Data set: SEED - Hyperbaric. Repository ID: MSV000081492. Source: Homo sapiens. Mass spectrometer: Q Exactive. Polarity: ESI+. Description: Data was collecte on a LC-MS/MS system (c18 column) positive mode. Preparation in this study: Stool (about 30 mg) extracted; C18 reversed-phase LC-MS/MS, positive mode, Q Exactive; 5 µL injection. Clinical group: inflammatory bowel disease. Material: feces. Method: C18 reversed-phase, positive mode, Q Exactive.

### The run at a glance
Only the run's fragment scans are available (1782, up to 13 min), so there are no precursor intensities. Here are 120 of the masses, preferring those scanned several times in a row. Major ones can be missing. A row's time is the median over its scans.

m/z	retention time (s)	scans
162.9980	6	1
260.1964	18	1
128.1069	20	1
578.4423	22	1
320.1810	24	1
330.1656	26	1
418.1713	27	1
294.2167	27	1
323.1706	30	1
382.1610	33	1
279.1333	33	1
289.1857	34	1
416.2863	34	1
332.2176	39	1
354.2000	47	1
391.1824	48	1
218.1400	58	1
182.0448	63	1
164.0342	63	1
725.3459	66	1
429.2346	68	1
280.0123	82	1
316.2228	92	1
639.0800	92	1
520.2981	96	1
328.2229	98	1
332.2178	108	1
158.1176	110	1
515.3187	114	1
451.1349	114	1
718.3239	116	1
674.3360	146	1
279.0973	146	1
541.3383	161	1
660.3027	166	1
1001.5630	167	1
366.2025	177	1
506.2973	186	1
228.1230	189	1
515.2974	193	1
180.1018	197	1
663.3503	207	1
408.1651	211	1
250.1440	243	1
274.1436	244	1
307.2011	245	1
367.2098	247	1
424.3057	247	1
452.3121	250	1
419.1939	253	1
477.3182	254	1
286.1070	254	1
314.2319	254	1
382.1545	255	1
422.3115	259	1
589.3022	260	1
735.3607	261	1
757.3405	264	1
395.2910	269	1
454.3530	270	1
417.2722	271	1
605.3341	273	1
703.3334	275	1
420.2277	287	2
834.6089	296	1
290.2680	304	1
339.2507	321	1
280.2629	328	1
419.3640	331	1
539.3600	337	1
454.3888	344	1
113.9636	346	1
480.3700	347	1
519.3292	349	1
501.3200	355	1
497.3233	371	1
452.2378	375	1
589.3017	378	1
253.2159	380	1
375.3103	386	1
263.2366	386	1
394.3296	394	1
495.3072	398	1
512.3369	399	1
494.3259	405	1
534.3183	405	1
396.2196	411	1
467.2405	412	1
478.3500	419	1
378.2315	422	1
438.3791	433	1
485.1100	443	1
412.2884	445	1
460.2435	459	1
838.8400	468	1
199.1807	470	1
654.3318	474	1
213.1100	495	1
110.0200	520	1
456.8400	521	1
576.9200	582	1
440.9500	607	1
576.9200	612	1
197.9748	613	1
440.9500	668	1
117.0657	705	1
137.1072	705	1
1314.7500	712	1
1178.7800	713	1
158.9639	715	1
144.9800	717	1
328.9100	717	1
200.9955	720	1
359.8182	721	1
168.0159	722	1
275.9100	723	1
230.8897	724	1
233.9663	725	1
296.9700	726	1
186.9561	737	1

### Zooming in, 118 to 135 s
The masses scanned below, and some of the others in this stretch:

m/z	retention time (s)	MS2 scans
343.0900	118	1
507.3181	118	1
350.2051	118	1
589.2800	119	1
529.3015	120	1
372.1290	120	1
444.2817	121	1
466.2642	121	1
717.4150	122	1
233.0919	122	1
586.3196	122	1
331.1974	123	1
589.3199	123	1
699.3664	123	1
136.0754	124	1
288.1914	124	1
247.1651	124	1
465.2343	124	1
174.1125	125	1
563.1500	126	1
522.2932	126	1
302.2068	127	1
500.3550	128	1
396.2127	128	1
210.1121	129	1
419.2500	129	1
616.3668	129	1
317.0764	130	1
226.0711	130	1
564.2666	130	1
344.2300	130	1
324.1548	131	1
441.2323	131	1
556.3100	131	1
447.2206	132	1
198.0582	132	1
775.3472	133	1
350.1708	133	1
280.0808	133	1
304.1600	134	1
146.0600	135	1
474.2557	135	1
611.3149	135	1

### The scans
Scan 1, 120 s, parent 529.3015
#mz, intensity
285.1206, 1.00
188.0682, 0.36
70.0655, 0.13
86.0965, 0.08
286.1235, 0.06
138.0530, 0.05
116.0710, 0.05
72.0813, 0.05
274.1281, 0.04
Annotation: Ion formula probably C28H41N4O6+. This scan alone may not settle the call. Estimated probability 0.70.

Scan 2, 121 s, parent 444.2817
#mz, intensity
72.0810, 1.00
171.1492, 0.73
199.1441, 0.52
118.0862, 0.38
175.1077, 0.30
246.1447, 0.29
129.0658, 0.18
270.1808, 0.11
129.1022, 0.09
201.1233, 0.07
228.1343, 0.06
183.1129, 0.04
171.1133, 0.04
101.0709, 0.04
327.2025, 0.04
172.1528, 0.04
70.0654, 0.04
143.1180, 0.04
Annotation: Ion C20H38N5O6+, likely [M+H]+ of C20H37N5O6; structure open. Estimated probability 0.99.
Chance of each structure for C20H37N5O6 [M+H]+: CC(NC(=O)C(NC(=O)C(N)C(C)C)C(C)C)C(=O)NCC(=O)NC(C(=O)O)C(C)C (in silico), p=0.21; other, p=0.79

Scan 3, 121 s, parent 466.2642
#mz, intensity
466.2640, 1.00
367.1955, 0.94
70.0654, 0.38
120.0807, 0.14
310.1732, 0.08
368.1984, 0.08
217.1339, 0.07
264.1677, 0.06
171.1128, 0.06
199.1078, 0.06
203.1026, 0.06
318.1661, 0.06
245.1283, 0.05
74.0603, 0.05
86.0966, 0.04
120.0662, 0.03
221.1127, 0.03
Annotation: Elutes with scan 2, and together they fit one molecule, C20H37N5O6, as [M+H]+ there and [M+Na]+ here. So this ion is probably C20H37N5NaO6+.

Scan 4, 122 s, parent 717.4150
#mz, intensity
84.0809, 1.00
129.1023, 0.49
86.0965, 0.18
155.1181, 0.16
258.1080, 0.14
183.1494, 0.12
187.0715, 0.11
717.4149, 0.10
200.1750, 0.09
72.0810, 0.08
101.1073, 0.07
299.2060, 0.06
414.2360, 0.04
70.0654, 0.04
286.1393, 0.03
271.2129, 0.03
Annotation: Low-mass fragments fit 155.1181 C8H15N2O+, 129.1023 C6H13N2O+, 86.0965 C5H12N+, 84.0809 C5H10N+, 72.0810 C4H10N+. Formula: undetermined. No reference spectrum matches.

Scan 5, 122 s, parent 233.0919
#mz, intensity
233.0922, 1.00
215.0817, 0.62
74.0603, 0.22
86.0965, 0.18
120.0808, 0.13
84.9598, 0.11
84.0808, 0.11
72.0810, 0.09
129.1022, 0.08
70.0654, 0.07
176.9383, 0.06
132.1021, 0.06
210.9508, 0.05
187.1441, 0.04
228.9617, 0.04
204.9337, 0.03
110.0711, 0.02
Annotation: Ion C12H13N2O3+, likely [M+H]+ of C12H12N2O3; structure open. Estimated probability 0.87.

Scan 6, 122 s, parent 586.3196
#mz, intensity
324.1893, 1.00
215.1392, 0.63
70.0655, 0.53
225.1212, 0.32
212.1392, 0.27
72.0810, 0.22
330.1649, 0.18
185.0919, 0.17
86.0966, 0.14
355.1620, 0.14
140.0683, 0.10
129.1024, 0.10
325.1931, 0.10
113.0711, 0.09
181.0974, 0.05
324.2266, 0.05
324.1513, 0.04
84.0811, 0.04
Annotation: Low-mass fragments fit 129.1024 C6H13N2O+, 113.0711 C5H9N2O+, 86.0966 C5H12N+, 72.0810 C4H10N+, 70.0655 C4H8N+. Formula: undetermined. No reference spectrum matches.

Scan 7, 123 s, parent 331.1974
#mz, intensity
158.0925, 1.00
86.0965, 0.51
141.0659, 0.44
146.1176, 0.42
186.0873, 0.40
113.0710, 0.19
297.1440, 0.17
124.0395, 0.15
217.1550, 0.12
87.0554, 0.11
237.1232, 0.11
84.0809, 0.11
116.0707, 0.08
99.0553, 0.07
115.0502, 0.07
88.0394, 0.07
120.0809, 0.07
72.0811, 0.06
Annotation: Ion C14H27N4O5+, likely [M+H]+ of C14H26N4O5; structure open. Estimated probability 0.97.

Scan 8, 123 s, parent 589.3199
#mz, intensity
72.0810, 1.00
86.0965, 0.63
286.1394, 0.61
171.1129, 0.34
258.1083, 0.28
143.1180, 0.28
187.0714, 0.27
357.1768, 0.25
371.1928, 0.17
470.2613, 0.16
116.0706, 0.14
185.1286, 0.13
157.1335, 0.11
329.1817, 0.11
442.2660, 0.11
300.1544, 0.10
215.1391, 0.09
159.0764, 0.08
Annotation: Low-mass fragments fit 157.1335 C8H17N2O+, 143.1180 C7H15N2O+, 116.0706 C5H10NO2+, 86.0965 C5H12N+, 72.0810 C4H10N+. Candidate ion formulas, none certain: C25H45N6O10+, score 0.25. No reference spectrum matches.

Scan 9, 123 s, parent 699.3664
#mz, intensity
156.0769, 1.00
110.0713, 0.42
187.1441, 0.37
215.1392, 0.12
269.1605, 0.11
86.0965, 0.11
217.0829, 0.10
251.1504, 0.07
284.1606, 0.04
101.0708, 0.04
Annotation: Ion formula C30H51N8O11+; adduct and structure open. Estimated probability 0.99.

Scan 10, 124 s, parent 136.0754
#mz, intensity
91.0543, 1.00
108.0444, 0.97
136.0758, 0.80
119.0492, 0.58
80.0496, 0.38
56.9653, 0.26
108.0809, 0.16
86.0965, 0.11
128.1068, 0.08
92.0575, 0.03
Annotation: Ion formula C8H10NO+; adduct and structure open. Estimated probability 1.00.

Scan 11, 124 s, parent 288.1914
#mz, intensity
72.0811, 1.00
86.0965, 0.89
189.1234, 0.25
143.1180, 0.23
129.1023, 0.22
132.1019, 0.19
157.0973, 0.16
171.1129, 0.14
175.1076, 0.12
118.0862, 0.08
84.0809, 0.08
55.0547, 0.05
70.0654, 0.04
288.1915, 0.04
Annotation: Ion C13H26N3O4+, likely [M+H]+ of C13H25N3O4; structure open. Estimated probability 0.99.
Chance of each structure for C13H25N3O4 [M+H]+: Val-Gly-Ile, CCC(C)C(NC(=O)CNC(=O)C(N)C(C)C)C(=O)O, p=0.36; Val-Gly-Leu, CC(C)CC(NC(=O)CNC(=O)C(N)C(C)C)C(=O)O, p=0.09; other, p=0.55

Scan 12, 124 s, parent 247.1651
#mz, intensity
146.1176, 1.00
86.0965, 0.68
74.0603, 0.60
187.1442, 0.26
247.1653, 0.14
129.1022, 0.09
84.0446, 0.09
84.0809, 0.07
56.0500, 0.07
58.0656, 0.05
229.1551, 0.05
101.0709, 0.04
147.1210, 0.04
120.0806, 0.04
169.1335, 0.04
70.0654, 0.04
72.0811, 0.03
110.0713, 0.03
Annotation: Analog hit: Thr-Ile | CCC(C)C(NC(=O)C(N)C(C)O)C(=O)O | [M+H]+ | delta +14.0157 | +CH2. Formula C11H22N2O4, [M+H]+. Most simply one more CH2 (methylated form or homolog), position undetermined. The link is tentative.

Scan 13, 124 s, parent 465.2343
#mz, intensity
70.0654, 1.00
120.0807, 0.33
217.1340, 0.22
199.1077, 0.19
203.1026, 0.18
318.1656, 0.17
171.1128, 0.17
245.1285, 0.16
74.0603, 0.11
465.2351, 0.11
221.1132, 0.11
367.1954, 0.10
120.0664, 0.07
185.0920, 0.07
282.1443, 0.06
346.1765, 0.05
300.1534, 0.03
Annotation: Ion C22H33N4O7+, likely [M+H]+ of C22H32N4O7; structure open. Estimated probability 0.97.
Chance of each structure for C22H32N4O7 [M+H]+: CC(O)C(NC(=O)C(NC(=O)C1CCCN1C(=O)C(N)Cc1ccccc1)C(C)O)C(=O)O (in silico), p=0.20; other, p=0.80

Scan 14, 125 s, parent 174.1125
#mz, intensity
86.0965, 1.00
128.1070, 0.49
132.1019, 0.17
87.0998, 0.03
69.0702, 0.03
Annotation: Precursor loses C2H2O to 132.1019, CH2O2 to 128.1070. Tentatively N-acetyl-l-leucine, CC(=O)NC(CC(C)C)C(=O)O or a related isomer (C8H15NO3, [M+H]+). Estimated probability 0.64.

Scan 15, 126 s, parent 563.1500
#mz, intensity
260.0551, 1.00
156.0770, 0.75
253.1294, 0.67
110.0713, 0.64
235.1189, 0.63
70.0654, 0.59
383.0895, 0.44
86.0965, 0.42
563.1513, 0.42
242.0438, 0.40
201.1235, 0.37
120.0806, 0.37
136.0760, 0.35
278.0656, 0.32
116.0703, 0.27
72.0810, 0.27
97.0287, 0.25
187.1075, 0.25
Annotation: Low-mass fragments fit 136.0760 C8H10NO+, 120.0806 C8H10N+, 110.0713 C5H8N3+, 86.0965 C5H12N+, 70.0654 C4H8N+. Formula: undetermined. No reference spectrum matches.

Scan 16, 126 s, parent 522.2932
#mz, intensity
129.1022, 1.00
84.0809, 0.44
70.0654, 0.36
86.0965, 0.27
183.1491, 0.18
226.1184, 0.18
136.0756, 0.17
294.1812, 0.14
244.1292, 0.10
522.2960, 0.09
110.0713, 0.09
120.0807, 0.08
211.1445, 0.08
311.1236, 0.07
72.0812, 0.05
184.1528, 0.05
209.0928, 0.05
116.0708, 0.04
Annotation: Ion C25H40N5O7+, likely [M+H]+ of C25H39N5O7; structure open. Estimated probability 0.93.
Chance of each structure for C25H39N5O7 [M+H]+: CC(C)CC(NC(=O)C(Cc1ccccc1)NC(=O)C(CCCCN)NC(=O)C(N)CC(=O)O)C(=O)O (in silico), p=0.05; CCC(C)C(NC(=O)C(Cc1ccccc1)NC(=O)C(CCCCN)NC(=O)C(N)CC(=O)O)C(=O)O (in silico), p=0.05; other, p=0.90

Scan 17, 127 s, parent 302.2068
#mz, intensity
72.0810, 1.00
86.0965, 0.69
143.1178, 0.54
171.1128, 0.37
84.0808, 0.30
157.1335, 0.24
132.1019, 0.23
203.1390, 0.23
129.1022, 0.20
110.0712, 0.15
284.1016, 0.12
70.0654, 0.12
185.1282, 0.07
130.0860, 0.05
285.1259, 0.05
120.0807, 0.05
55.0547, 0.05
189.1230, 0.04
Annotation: Ion C14H28N3O4+, likely [M+H]+ of C14H27N3O4; structure open. Estimated probability 0.99.
Chance of each structure for C14H27N3O4 [M+H]+: Ala-Ile-Val, CCC(C)C(NC(=O)C(C)N)C(=O)NC(C(=O)O)C(C)C, p=0.08; Ala-Val-Ile, CCC(C)C(NC(=O)C(NC(=O)C(C)N)C(C)C)C(=O)O, p=0.07; other, p=0.85

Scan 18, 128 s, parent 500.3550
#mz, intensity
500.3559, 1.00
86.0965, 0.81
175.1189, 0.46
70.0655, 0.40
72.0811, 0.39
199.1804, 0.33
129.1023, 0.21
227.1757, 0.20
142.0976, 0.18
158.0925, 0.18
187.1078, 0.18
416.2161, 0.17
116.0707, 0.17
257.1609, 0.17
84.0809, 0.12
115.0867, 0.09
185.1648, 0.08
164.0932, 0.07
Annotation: Ion C23H46N7O5+, likely [M+H]+ of C23H45N7O5; structure open. Estimated probability 0.92. Likely class: Polypeptides.

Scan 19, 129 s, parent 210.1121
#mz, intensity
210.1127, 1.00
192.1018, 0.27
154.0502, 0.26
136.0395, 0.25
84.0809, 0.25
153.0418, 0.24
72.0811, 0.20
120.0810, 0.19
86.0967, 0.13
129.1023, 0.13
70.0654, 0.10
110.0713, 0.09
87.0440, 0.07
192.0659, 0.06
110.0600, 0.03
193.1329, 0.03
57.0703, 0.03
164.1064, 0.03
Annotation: Precursor loses H2O to 192.1018, CH2O2 to 164.1064, C4H8 to 154.0502. [M+H]+ of C11H15NO3; best candidate, uncertain: 3-(butylamino)-4-hydroxybenzoic acid, CCCCNc1cc(C(=O)O)ccc1O. Estimated probability 0.55.
Chance of each structure for C11H15NO3 [M+H]+: 3-(butylamino)-4-hydroxybenzoic acid, CCCCNc1cc(C(=O)O)ccc1O, p=0.55; other, p=0.45

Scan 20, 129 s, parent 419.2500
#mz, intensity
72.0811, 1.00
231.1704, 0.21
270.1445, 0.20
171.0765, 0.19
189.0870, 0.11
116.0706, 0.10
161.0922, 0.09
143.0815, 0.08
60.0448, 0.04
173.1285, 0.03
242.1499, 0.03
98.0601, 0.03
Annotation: Ion C18H35N4O7+, likely [M+H]+ of C18H34N4O7; structure open. Estimated probability 0.98.
Chance of each structure for C18H34N4O7 [M+H]+: CC(C)CC(NC(=O)C(NC(=O)C(NC(=O)C(N)CO)C(C)O)C(C)C)C(=O)O, p=0.22; CCC(C)C(NC(=O)C(NC(=O)C(NC(=O)C(N)CO)C(C)O)C(C)C)C(=O)O (in silico), p=0.03; other, p=0.75

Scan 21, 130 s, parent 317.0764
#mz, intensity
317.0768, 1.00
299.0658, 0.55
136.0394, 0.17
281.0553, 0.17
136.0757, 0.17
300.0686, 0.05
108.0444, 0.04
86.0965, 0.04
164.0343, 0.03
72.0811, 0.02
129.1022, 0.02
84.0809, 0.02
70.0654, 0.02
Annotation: Ion C15H13N2O6+, likely [M+H]+ of C15H12N2O6; structure open. Estimated probability 0.98.

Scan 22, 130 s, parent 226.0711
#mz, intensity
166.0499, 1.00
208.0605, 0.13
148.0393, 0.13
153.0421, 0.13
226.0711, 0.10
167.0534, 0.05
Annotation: Ion C10H12NO5+, likely [M+H]+ of C10H11NO5; structure open. Estimated probability 1.00. Likely class: Carboxylic acids and derivatives.
Chance of each structure for C10H11NO5 [M+H]+: O=C(O)CCNc1cc(C(=O)O)ccc1O (in silico), p=0.20; other, p=0.80

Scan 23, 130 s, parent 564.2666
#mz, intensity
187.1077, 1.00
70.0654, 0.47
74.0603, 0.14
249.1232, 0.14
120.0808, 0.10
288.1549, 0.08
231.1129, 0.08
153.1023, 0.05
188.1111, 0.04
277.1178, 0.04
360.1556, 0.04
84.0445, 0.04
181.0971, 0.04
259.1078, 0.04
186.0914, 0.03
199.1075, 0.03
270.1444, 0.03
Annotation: Ion C26H38N5O9+, likely [M+H]+ of C26H37N5O9; structure open. Estimated probability 1.00.
Chance of each structure for C26H37N5O9 [M+H]+: CC(NC(=O)C1CCCN1C(=O)C(NC(=O)C(Cc1ccccc1)NC(=O)C(N)CCC(=O)O)C(C)O)C(=O)O (in silico), p=0.20; other, p=0.80

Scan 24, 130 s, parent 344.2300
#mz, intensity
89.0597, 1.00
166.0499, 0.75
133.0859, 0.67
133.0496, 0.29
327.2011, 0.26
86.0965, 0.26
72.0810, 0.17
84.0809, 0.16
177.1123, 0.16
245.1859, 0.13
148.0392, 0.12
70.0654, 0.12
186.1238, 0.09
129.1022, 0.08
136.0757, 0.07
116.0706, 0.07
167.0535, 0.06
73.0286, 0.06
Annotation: Low-mass fragments fit 89.0597 C4H9O2+, 86.0965 C5H12N+, 84.0809 C5H10N+, 72.0810 C4H10N+, 70.0654 C4H8N+. Formula: undetermined. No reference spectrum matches.

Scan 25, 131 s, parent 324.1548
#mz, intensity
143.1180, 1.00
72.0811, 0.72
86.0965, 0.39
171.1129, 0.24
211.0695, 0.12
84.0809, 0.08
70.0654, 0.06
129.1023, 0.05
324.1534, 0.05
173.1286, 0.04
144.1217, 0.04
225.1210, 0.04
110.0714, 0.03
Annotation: Low-mass fragments fit 171.1129 C8H15N2O2+, 143.1180 C7H15N2O+, 86.0965 C5H12N+, 84.0809 C5H10N+, 72.0811 C4H10N+. Candidate ion formulas, none certain: C15H22N3O5+, score 0.43. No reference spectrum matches.

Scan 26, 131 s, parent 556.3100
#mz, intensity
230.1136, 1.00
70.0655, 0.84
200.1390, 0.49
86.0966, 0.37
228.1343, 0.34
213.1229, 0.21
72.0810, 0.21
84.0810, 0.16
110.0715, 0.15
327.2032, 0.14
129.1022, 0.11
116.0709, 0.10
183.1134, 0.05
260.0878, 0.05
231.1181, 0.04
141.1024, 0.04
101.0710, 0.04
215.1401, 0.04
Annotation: Ion C24H42N7O8+, likely [M+H]+ of C24H41N7O8; structure open. Estimated probability 0.95.
Chance of each structure for C24H41N7O8 [M+H]+: CCC(C)C(NC(=O)C(N)CC(N)=O)C(=O)NC(C(=O)N1CCCC1C(=O)NC(CC(N)=O)C(=O)O)C(C)C (in silico), p=0.12; CC(C)CC(NC(=O)C(N)CC(N)=O)C(=O)NC(C(=O)N1CCCC1C(=O)NC(CC(N)=O)C(=O)O)C(C)C (in silico), p=0.03; other, p=0.85

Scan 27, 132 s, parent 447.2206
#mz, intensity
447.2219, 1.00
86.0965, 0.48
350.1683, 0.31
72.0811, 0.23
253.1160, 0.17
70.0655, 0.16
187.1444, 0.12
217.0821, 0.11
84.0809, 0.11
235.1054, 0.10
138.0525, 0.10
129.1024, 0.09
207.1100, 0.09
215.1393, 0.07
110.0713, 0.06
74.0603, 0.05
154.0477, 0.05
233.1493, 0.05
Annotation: Ion C20H32N4NaO6+, likely [M+Na]+ of C20H32N4O6; structure open. Estimated probability 0.92.
Chance of each structure for C20H32N4O6 [M+Na]+: CC(=O)NC(C)C(=O)NC(C(=O)N1CCCC1C(=O)N1CCCC1C(=O)O)C(C)C (in silico), p=0.11; other, p=0.89

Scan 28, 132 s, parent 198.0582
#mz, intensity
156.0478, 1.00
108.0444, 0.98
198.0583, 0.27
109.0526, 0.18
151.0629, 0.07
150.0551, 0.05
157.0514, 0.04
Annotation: Ion formula C9H12NO2S+; adduct and structure open. Estimated probability 1.00.

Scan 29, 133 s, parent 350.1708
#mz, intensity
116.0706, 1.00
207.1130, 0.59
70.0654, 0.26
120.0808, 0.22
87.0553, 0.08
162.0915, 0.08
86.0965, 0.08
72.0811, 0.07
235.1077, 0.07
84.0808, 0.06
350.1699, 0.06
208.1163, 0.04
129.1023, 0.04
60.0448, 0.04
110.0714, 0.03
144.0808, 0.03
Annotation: Ion formula C17H24N3O5+; adduct and structure open. Estimated probability 0.97.

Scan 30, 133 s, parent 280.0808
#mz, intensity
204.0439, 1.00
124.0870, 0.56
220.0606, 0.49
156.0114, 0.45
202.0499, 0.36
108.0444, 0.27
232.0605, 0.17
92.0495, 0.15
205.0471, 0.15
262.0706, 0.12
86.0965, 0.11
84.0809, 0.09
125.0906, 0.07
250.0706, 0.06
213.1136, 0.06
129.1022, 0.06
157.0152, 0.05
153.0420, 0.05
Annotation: Precursor loses H2O to 262.0706, C2H4O2 to 220.0606. Low-mass fragments fit 124.0870 C6H10N3+, 108.0444 C6H6NO+, 92.0495 C6H6N+, 86.0965 C5H12N+, 84.0809 C5H10N+. Formula: undetermined. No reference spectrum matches.

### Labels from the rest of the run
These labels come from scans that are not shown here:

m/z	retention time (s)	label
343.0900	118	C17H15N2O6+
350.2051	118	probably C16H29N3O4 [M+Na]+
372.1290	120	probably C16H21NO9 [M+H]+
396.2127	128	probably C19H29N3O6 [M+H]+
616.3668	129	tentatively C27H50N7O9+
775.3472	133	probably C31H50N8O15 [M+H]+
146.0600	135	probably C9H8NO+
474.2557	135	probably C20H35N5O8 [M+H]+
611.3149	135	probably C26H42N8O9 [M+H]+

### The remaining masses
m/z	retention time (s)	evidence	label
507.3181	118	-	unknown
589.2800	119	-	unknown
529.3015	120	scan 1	tentatively C28H41N4O6+
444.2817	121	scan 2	probably C20H37N5O6 [M+H]+
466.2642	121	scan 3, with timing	probably [M+Na]+ of the molecule that gives 444.2817 (C20H37N5O6)
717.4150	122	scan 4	unknown
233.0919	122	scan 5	probably C12H12N2O3 [M+H]+
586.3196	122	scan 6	unknown
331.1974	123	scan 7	probably C14H26N4O5 [M+H]+
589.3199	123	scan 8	unknown
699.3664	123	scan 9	C30H51N8O11+
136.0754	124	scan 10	C8H10NO+
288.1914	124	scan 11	probably C13H25N3O4 [M+H]+
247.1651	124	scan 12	probably C11H22N2O4 [M+H]+
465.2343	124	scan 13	probably C22H32N4O7 [M+H]+
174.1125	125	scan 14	tentatively N-acetyl-l-leucine or an isomer, C8H15NO3 [M+H]+
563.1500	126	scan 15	unknown
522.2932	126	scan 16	probably C25H39N5O7 [M+H]+
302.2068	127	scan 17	probably C14H27N3O4 [M+H]+
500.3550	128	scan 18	probably C23H45N7O5 [M+H]+
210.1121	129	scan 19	tentatively 3-(butylamino)-4-hydroxybenzoic acid, C11H15NO3 [M+H]+
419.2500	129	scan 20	probably C18H34N4O7 [M+H]+
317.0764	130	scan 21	probably C15H12N2O6 [M+H]+
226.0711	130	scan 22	probably C10H11NO5 [M+H]+
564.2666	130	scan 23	probably C26H37N5O9 [M+H]+
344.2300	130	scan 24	unknown
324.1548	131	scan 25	unknown
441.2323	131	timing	probably [M+Na]+ of the molecule that gives 419.2500 (C18H34N4O7)
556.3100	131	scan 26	probably C24H41N7O8 [M+H]+
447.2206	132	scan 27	probably C20H32N4O6 [M+Na]+
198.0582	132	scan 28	C9H12NO2S+
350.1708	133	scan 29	C17H24N3O5+
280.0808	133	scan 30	unknown
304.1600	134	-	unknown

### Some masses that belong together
- At 121 s, 2 masses probably come from one molecule, C20H37N5O6: 444.2817 [M+H]+ and 466.2642 [M+Na]+.
- At 129 s, 2 masses probably come from one molecule, C18H34N4O7: 419.2500 [M+H]+ and 441.2323 [M+Na]+.